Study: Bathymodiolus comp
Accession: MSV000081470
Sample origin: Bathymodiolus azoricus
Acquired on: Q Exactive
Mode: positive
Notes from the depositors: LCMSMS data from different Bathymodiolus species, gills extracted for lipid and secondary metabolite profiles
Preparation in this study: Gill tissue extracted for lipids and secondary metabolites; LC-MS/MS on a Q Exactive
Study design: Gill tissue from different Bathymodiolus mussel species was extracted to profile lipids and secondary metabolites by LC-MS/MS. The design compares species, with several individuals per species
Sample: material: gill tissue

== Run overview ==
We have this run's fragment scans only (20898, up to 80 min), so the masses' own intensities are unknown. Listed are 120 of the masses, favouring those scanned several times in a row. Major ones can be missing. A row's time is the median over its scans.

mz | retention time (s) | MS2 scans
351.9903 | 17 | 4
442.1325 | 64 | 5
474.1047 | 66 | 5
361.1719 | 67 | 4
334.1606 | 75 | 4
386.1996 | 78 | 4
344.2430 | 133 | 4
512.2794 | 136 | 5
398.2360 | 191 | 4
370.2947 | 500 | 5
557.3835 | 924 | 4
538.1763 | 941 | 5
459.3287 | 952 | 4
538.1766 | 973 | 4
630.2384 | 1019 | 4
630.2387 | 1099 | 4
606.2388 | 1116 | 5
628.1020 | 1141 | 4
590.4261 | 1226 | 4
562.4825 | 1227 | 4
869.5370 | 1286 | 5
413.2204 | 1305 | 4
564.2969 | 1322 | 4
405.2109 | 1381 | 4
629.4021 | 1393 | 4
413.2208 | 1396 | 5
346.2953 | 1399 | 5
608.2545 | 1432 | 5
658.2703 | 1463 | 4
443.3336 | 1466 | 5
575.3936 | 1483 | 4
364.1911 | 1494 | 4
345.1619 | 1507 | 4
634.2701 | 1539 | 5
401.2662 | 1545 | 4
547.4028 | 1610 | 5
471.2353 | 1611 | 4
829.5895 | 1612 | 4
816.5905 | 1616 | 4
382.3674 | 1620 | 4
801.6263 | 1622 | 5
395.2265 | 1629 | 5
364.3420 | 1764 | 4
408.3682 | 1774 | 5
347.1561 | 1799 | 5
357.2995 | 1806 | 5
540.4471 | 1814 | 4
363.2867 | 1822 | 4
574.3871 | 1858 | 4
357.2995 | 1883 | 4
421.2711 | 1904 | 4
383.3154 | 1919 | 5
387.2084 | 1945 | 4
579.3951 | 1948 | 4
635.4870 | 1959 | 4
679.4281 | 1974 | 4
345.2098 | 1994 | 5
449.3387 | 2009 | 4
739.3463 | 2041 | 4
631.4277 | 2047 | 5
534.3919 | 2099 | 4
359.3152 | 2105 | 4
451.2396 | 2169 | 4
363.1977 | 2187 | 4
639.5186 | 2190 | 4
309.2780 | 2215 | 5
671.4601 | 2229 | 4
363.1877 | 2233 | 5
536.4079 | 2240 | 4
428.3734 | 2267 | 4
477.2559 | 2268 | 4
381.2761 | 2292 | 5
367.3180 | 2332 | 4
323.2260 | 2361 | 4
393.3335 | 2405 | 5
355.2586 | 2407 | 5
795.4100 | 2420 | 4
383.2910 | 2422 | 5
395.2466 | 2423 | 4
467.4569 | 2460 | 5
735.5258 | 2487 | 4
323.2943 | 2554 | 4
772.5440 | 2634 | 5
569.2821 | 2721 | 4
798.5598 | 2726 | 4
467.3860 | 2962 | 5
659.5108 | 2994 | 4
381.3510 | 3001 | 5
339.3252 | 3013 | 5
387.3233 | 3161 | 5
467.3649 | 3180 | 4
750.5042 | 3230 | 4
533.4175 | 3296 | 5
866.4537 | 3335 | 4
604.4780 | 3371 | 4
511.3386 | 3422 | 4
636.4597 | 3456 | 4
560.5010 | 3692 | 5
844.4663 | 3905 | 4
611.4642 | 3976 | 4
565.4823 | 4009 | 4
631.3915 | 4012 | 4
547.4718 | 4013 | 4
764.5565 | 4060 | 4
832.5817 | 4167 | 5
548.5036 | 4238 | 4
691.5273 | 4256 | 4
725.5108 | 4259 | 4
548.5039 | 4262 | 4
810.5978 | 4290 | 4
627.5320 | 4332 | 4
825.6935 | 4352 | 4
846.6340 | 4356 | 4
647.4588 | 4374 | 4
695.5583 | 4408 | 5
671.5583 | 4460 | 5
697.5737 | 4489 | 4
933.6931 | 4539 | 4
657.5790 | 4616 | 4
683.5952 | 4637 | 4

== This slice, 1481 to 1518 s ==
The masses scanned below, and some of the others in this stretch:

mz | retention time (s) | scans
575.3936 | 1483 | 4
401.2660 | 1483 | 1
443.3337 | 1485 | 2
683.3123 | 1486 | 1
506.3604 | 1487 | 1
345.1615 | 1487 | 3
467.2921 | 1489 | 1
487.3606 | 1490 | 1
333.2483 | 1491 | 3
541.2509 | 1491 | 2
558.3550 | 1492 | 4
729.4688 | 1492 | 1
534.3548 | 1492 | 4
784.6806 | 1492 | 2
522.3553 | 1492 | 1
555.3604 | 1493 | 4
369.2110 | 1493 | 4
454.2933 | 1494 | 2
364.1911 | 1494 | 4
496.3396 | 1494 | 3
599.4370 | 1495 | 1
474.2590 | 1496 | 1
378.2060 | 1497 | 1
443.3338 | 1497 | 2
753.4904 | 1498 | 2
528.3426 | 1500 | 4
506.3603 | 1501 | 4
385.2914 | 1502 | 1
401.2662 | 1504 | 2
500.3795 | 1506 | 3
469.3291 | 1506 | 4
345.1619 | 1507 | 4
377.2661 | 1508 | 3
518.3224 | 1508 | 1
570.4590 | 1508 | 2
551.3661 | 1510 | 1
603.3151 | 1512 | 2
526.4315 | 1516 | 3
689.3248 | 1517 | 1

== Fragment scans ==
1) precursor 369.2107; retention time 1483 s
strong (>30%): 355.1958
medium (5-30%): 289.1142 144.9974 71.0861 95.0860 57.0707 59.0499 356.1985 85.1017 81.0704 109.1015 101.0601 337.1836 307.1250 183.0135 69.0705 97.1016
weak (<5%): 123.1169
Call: Small ions: 109.1015 C8H13+, 101.0601 C5H9O2+, 97.1016 C7H13+, 95.0860 C7H11+, 85.1017 C6H13+, 81.0704 C6H9+, 71.0861 C5H11+, 69.0705 C5H9+, 59.0499 C3H7O+, 57.0707 C4H9+. Formula candidates: C16H33O9+ 0.18. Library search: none.

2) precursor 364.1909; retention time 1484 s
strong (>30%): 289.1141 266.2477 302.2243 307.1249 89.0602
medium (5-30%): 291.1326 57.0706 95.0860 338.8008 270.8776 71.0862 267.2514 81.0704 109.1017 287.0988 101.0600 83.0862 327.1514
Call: Small ions: 109.1017 C8H13+, 101.0600 C5H9O2+, 95.0860 C7H11+, 89.0602 C4H9O2+, 83.0862 C6H11+, 81.0704 C6H9+, 71.0862 C5H11+, 57.0706 C4H9+. Possible markers: 89.0602 (polyethylene glycol unit). No confident formula. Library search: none.

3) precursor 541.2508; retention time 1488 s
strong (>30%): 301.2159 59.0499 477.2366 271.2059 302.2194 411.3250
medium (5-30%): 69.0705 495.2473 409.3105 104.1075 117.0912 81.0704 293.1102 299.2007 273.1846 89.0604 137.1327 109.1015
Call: Precursor loses CH2O2 to 495.2473, CH2O2 + H2O to 477.2366. Small ions: 137.1327 C10H17+, 117.0912 C6H13O2+, 109.1015 C8H13+, 104.1075 C5H14NO+, 89.0604 C4H9O2+, 81.0704 C6H9+, 69.0705 C5H9+, 59.0499 C3H7O+. Possible markers: 104.1075 (choline). No confident formula. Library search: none.

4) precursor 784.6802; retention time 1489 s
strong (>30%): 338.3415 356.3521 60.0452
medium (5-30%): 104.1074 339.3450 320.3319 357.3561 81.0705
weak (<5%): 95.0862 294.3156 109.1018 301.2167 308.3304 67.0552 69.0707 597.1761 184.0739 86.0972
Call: Small ions: 104.1074 C5H14NO+, 81.0705 C6H9+, 60.0452 C2H6NO+. No confident formula. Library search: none.

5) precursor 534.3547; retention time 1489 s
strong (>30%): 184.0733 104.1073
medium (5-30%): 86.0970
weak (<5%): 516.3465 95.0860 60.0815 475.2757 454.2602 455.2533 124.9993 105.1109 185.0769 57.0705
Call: [M+H]+ of LPC 19:2, C27H52NO7P (rule-based lipid annotation). The chain is known only by its carbons and double bonds.
Fragment ions:
  m/z 516.3465 C27H51NO6P+ (H2O lost)
  m/z 184.0733 C5H15NO4P+
  m/z 104.1073 C5H14NO+
  m/z 86.0970 C5H12N+

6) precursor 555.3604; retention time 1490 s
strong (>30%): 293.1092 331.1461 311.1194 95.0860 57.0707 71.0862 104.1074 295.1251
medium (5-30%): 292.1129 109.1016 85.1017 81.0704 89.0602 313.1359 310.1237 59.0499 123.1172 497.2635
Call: Small ions: 123.1172 C9H15+, 109.1016 C8H13+, 104.1074 C5H14NO+, 95.0860 C7H11+, 89.0602 C4H9O2+, 85.1017 C6H13+, 81.0704 C6H9+, 71.0862 C5H11+, 59.0499 C3H7O+, 57.0707 C4H9+. Possible markers: 104.1074 (choline), 89.0602 (polyethylene glycol unit). No confident formula. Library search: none.

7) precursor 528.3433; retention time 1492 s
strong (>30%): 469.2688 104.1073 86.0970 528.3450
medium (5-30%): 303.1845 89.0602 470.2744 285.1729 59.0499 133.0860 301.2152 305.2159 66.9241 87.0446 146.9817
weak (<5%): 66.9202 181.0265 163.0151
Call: Probably LPC O-18:2, C26H52NO6P, as [M+Na]+. (p = 0.77).
Fragment ions:
  m/z 528.3450 precursor
  m/z 469.2688 C23H43NaO6P+ (C3H9N lost)
  m/z 146.9817 C2H5NaO4P+
  m/z 104.1073 C5H14NO+
  m/z 87.0446 C4H7O2+
  m/z 86.0970 C5H12N+
  m/z 59.0499 C3H7O+

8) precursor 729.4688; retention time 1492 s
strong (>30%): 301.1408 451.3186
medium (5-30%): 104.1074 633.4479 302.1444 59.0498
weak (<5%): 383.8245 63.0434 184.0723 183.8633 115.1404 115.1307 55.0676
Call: Small ions: 104.1074 C5H14NO+, 59.0498 C3H7O+. Possible markers: 104.1074 (choline). Formula candidates: C41H65N2O9+ 0.17. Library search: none.

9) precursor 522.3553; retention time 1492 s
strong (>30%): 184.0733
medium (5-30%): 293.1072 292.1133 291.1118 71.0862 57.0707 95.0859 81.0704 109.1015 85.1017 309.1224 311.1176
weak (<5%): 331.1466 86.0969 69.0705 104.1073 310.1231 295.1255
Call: [M+H]+ of LPC 18:1, C26H52NO7P (rule-based lipid annotation).
Fragment ions:
  m/z 184.0733 C5H15NO4P+
  m/z 109.1015 C8H13+
  m/z 95.0859 C7H11+
  m/z 85.1017 C6H13+
  m/z 81.0704 C6H9+
  m/z 71.0862 C5H11+
  m/z 57.0707 C4H9+

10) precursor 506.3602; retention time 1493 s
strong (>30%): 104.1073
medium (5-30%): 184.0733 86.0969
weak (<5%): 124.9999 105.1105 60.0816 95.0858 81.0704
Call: Appears at about the same time as scan 7, and the two masses fit one molecule, C26H52NO6P, as [M+Na]+ there and [M+H]+ here. Probably LPC O-18:2, C26H52NO6P, as [M+H]+. (p = 0.78).
Fragment ions:
  m/z 184.0733 C5H15NO4P+
  m/z 104.1073 C5H14NO+
  m/z 86.0969 C5H12N+

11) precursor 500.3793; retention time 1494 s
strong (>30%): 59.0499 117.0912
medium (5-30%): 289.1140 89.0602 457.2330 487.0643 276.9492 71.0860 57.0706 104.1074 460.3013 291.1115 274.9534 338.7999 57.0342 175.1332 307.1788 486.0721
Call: Likely PPG (8), CC(O)COC(C)COC(C)COC(C)COC(C)COC(C)COC(C)COC(C)CO (C24H50O9, [M+NH4]+). (p = 0.83).
Structure candidates for C24H50O9 [M+NH4]+, most likely first:
  PPG (8), CC(O)COC(C)COC(C)COC(C)COC(C)COC(C)COC(C)COC(C)CO (83%)
  something else (17%)
Fragment ions:
  m/z 175.1332 C9H19O3+
  m/z 117.0912 C6H13O2+
  m/z 89.0602 C4H9O2+ (*COC(C)CO)
  m/z 71.0860 C5H11+
  m/z 59.0499 C3H7O+
  m/z 57.0706 C4H9+
  m/z 57.0342 C3H5O+

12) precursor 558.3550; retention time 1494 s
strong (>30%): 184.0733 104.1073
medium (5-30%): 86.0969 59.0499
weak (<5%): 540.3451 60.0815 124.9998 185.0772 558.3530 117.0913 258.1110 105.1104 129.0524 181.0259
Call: lysophosphatidylcholine; LPC 21:4; C29H52NO7P; [M+H]+. The chain is known only by its carbons and double bonds.
Fragment ions:
  m/z 558.3530 precursor
  m/z 540.3451 C29H51NO6P+ (H2O lost)
  m/z 184.0733 C5H15NO4P+
  m/z 104.1073 C5H14NO+
  m/z 86.0969 C5H12N+
  m/z 59.0499 C3H7O+

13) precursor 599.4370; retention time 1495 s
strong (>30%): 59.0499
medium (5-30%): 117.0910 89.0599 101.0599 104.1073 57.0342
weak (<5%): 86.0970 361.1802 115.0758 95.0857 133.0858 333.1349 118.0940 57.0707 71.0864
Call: Tentatively CC(O)COC(C)COC(C)COC(C)COC(C)COCC(C)OCC(C)OCC(C)OCC(C)OCC(C)O or a related isomer (C30H62O11, [M+H]+). (p = 0.52).
Fragment ions:
  m/z 117.0910 C6H13O2+
  m/z 101.0599 C5H9O2+
  m/z 89.0599 C4H9O2+
  m/z 59.0499 C3H7O+
  m/z 57.0342 C3H5O+

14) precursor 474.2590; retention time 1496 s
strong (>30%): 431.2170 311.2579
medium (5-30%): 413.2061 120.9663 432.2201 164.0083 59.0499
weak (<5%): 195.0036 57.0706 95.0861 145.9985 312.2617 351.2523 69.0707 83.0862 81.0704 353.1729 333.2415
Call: A weak lead: LPE 16:1, C21H42NO7P, [M+Na]+. (p = 0.51).
Fragment ions:
  m/z 431.2170 C19H37NaO7P+ (C2H5N lost)
  m/z 413.2061 C19H35NaO6P+ (C2H7NO lost)
  m/z 311.2579 C19H35O3+
  m/z 195.0036 C3H9NaO6P+
  m/z 164.0083 C2H8NNaO4P+
  m/z 59.0499 C3H7O+
  m/z 57.0706 C4H9+

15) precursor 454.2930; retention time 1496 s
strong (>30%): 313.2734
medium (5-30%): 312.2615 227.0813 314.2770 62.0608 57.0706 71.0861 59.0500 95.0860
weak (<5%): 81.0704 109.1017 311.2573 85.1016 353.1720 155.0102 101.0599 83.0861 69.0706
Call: LPE 16:0, C21H44NO7P, [M+H]+; lysophosphatidylethanolamine by its class-specific fragments.
Fragment ions:
  m/z 353.1720 C15H30O7P+
  m/z 313.2734 C19H37O3+
  m/z 155.0102 C3H8O5P+
  m/z 109.1017 C8H13+
  m/z 101.0599 C5H9O2+
  m/z 95.0860 C7H11+
  m/z 85.1016 C6H13+
  m/z 81.0704 C6H9+
  m/z 71.0861 C5H11+
  m/z 62.0608 C2H8NO+
  m/z 59.0500 C3H7O+
  m/z 57.0706 C4H9+

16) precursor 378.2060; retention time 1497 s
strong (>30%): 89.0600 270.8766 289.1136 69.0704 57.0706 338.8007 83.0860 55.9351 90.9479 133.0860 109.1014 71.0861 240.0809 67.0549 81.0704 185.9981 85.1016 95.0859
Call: Small ions: 109.1014 C8H13+, 95.0859 C7H11+, 89.0600 C4H9O2+, 85.1016 C6H13+, 83.0860 C6H11+, 81.0704 C6H9+, 71.0861 C5H11+, 69.0704 C5H9+, 67.0549 C5H7+, 57.0706 C4H9+. Possible markers: 89.0600 (polyethylene glycol unit). No confident formula. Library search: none.

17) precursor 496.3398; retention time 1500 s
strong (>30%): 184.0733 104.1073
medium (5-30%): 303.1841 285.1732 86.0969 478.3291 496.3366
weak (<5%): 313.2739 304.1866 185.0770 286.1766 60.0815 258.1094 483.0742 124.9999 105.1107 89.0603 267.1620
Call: LPC 16:0, C24H50NO7P, [M+H]+; lysophosphatidylcholine by its class-specific fragments. Branching and the place of the chain on the backbone are not determined.
Fragment ions:
  m/z 496.3366 precursor
  m/z 478.3291 C24H49NO6P+ (H2O lost)
  m/z 184.0733 C5H15NO4P+
  m/z 104.1073 C5H14NO+
  m/z 86.0969 C5H12N+

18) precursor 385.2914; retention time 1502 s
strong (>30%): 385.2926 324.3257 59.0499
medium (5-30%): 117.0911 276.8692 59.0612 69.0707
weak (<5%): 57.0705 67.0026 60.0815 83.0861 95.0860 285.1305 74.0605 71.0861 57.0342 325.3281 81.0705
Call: Small ions: 117.0911 C6H13O2+, 95.0860 C7H11+, 83.0861 C6H11+, 81.0705 C6H9+, 74.0605 C3H8NO+, 71.0861 C5H11+, 69.0707 C5H9+, 60.0815 C3H10N+, 59.0612 C2H7N2+, 59.0499 C3H7O+, 57.0705 C4H9+, 57.0342 C3H5O+. No confident formula. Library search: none.

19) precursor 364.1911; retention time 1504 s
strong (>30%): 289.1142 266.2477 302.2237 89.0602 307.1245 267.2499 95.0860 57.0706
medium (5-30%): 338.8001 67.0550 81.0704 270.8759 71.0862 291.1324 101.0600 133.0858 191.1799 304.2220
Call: Small ions: 101.0600 C5H9O2+, 95.0860 C7H11+, 89.0602 C4H9O2+, 81.0704 C6H9+, 71.0862 C5H11+, 67.0550 C5H7+, 57.0706 C4H9+. Possible markers: 89.0602 (polyethylene glycol unit). No confident formula. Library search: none.

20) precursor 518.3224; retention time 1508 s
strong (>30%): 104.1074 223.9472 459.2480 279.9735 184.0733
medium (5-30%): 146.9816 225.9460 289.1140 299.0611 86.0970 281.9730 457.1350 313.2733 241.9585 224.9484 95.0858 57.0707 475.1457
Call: Probably LPC 16:0, C24H50NO7P, as [M+Na]+. (p = 0.75).
Fragment ions:
  m/z 459.2480 C21H41NaO7P+ (C3H9N lost)
  m/z 313.2733 C19H37O3+
  m/z 146.9816 C2H5NaO4P+
  m/z 104.1074 C5H14NO+
  m/z 95.0858 C7H11+
  m/z 86.0970 C5H12N+
  m/z 57.0707 C4H9+

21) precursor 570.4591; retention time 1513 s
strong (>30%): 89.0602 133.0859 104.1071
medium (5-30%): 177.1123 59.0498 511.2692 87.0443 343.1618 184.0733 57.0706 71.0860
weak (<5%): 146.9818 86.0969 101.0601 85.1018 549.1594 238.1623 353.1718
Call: Tentative composition C29H64NO9+. (p = 0.66).
Fragment ions:
  m/z 177.1123 C8H17O4+
  m/z 133.0859 C6H13O3+
  m/z 101.0601 C5H9O2+
  m/z 89.0602 C4H9O2+
  m/z 87.0443 C4H7O2+
  m/z 85.1018 C6H13+
  m/z 71.0860 C5H11+
  m/z 59.0498 C3H7O+
  m/z 57.0706 C4H9+

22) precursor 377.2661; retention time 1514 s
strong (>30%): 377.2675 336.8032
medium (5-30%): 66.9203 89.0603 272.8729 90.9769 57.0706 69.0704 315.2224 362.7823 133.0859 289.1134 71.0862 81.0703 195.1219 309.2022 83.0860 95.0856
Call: Small ions: 95.0856 C7H11+, 89.0603 C4H9O2+, 83.0860 C6H11+, 81.0703 C6H9+, 71.0862 C5H11+, 69.0704 C5H9+, 57.0706 C4H9+. Possible markers: 89.0603 (polyethylene glycol unit). No confident formula. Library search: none.

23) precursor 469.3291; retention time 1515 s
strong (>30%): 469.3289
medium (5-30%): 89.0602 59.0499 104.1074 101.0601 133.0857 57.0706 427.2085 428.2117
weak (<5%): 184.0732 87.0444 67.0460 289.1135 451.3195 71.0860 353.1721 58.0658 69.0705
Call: Precursor loses H2O to 451.3195. Small ions: 104.1074 C5H14NO+, 101.0601 C5H9O2+, 89.0602 C4H9O2+, 87.0444 C4H7O2+, 71.0860 C5H11+, 69.0705 C5H9+, 59.0499 C3H7O+, 58.0658 C3H8N+, 57.0706 C4H9+. Possible markers: 104.1074 (choline), 89.0602 (polyethylene glycol unit). Formula candidates: C22H49N2O6S+ 0.15. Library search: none.

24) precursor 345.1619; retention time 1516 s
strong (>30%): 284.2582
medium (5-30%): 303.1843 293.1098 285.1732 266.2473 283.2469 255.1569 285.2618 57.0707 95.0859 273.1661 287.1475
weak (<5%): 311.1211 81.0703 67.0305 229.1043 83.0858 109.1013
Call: Small ions: 95.0859 C7H11+, 57.0707 C4H9+. No confident formula. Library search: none.

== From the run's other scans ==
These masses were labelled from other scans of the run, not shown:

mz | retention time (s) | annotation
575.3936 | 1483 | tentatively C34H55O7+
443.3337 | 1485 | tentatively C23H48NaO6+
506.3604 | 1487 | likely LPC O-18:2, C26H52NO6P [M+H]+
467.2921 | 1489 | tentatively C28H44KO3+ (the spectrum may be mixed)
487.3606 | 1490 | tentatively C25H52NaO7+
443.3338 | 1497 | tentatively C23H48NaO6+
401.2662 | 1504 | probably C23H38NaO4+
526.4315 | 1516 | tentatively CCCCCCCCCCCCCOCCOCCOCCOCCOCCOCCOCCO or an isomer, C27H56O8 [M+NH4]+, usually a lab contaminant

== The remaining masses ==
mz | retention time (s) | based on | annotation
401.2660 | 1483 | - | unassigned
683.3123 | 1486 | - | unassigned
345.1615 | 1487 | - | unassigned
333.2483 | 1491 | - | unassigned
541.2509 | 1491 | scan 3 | unassigned
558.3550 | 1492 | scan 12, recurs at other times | LPC 21:4, C29H52NO7P [M+H]+ (perhaps background, or a peak's tail)
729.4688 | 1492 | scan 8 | unassigned
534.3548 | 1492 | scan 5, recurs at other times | LPC 19:2, C27H52NO7P [M+H]+ (perhaps background, or a peak's tail)
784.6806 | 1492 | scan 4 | unassigned
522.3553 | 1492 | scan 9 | LPC 18:1, C26H52NO7P [M+H]+
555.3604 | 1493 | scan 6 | unassigned
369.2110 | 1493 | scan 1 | unassigned
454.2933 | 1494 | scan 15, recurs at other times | LPE 16:0, C21H44NO7P [M+H]+ (perhaps background, or a peak's tail)
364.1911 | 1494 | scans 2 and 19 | unassigned
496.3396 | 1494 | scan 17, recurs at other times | LPC 16:0, C24H50NO7P [M+H]+ (perhaps background, or a peak's tail)
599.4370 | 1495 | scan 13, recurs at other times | tentatively CC(O)COC(C)COC(C)COC(C)COC(C)COCC(C)OCC(C)OCC(C)OCC(C)OCC(C)O or an isomer, C30H62O11 [M+H]+, usually a lab contaminant (perhaps background, or a peak's tail)
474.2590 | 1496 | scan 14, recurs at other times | tentatively LPE 16:1, C21H42NO7P [M+Na]+ (perhaps background, or a peak's tail)
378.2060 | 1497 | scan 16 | unassigned
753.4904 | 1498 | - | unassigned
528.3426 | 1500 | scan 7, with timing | probably [M+Na]+ of the molecule that gives 506.3603 (likely LPC O-18:2)
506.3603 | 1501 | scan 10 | likely LPC O-18:2, C26H52NO6P [M+H]+
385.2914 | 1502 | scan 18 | unassigned
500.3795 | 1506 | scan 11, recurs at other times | likely PPG (8), C24H50O9 [M+NH4]+, usually a lab contaminant (perhaps background, or a peak's tail)
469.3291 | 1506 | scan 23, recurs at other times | unassigned (perhaps background, or a peak's tail)
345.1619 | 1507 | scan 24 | unassigned
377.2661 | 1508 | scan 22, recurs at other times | unassigned (perhaps background, or a peak's tail)
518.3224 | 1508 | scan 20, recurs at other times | likely LPC 16:0, C24H50NO7P [M+Na]+ (perhaps background, or a peak's tail)
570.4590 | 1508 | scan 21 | tentatively C29H64NO9+
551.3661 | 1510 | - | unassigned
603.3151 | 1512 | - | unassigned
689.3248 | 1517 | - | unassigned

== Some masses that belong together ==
- At 1501 s, 2 masses probably come from one molecule, likely LPC O-18:2 (C26H52NO6P): 506.3603 [M+H]+ and 528.3426 [M+Na]+.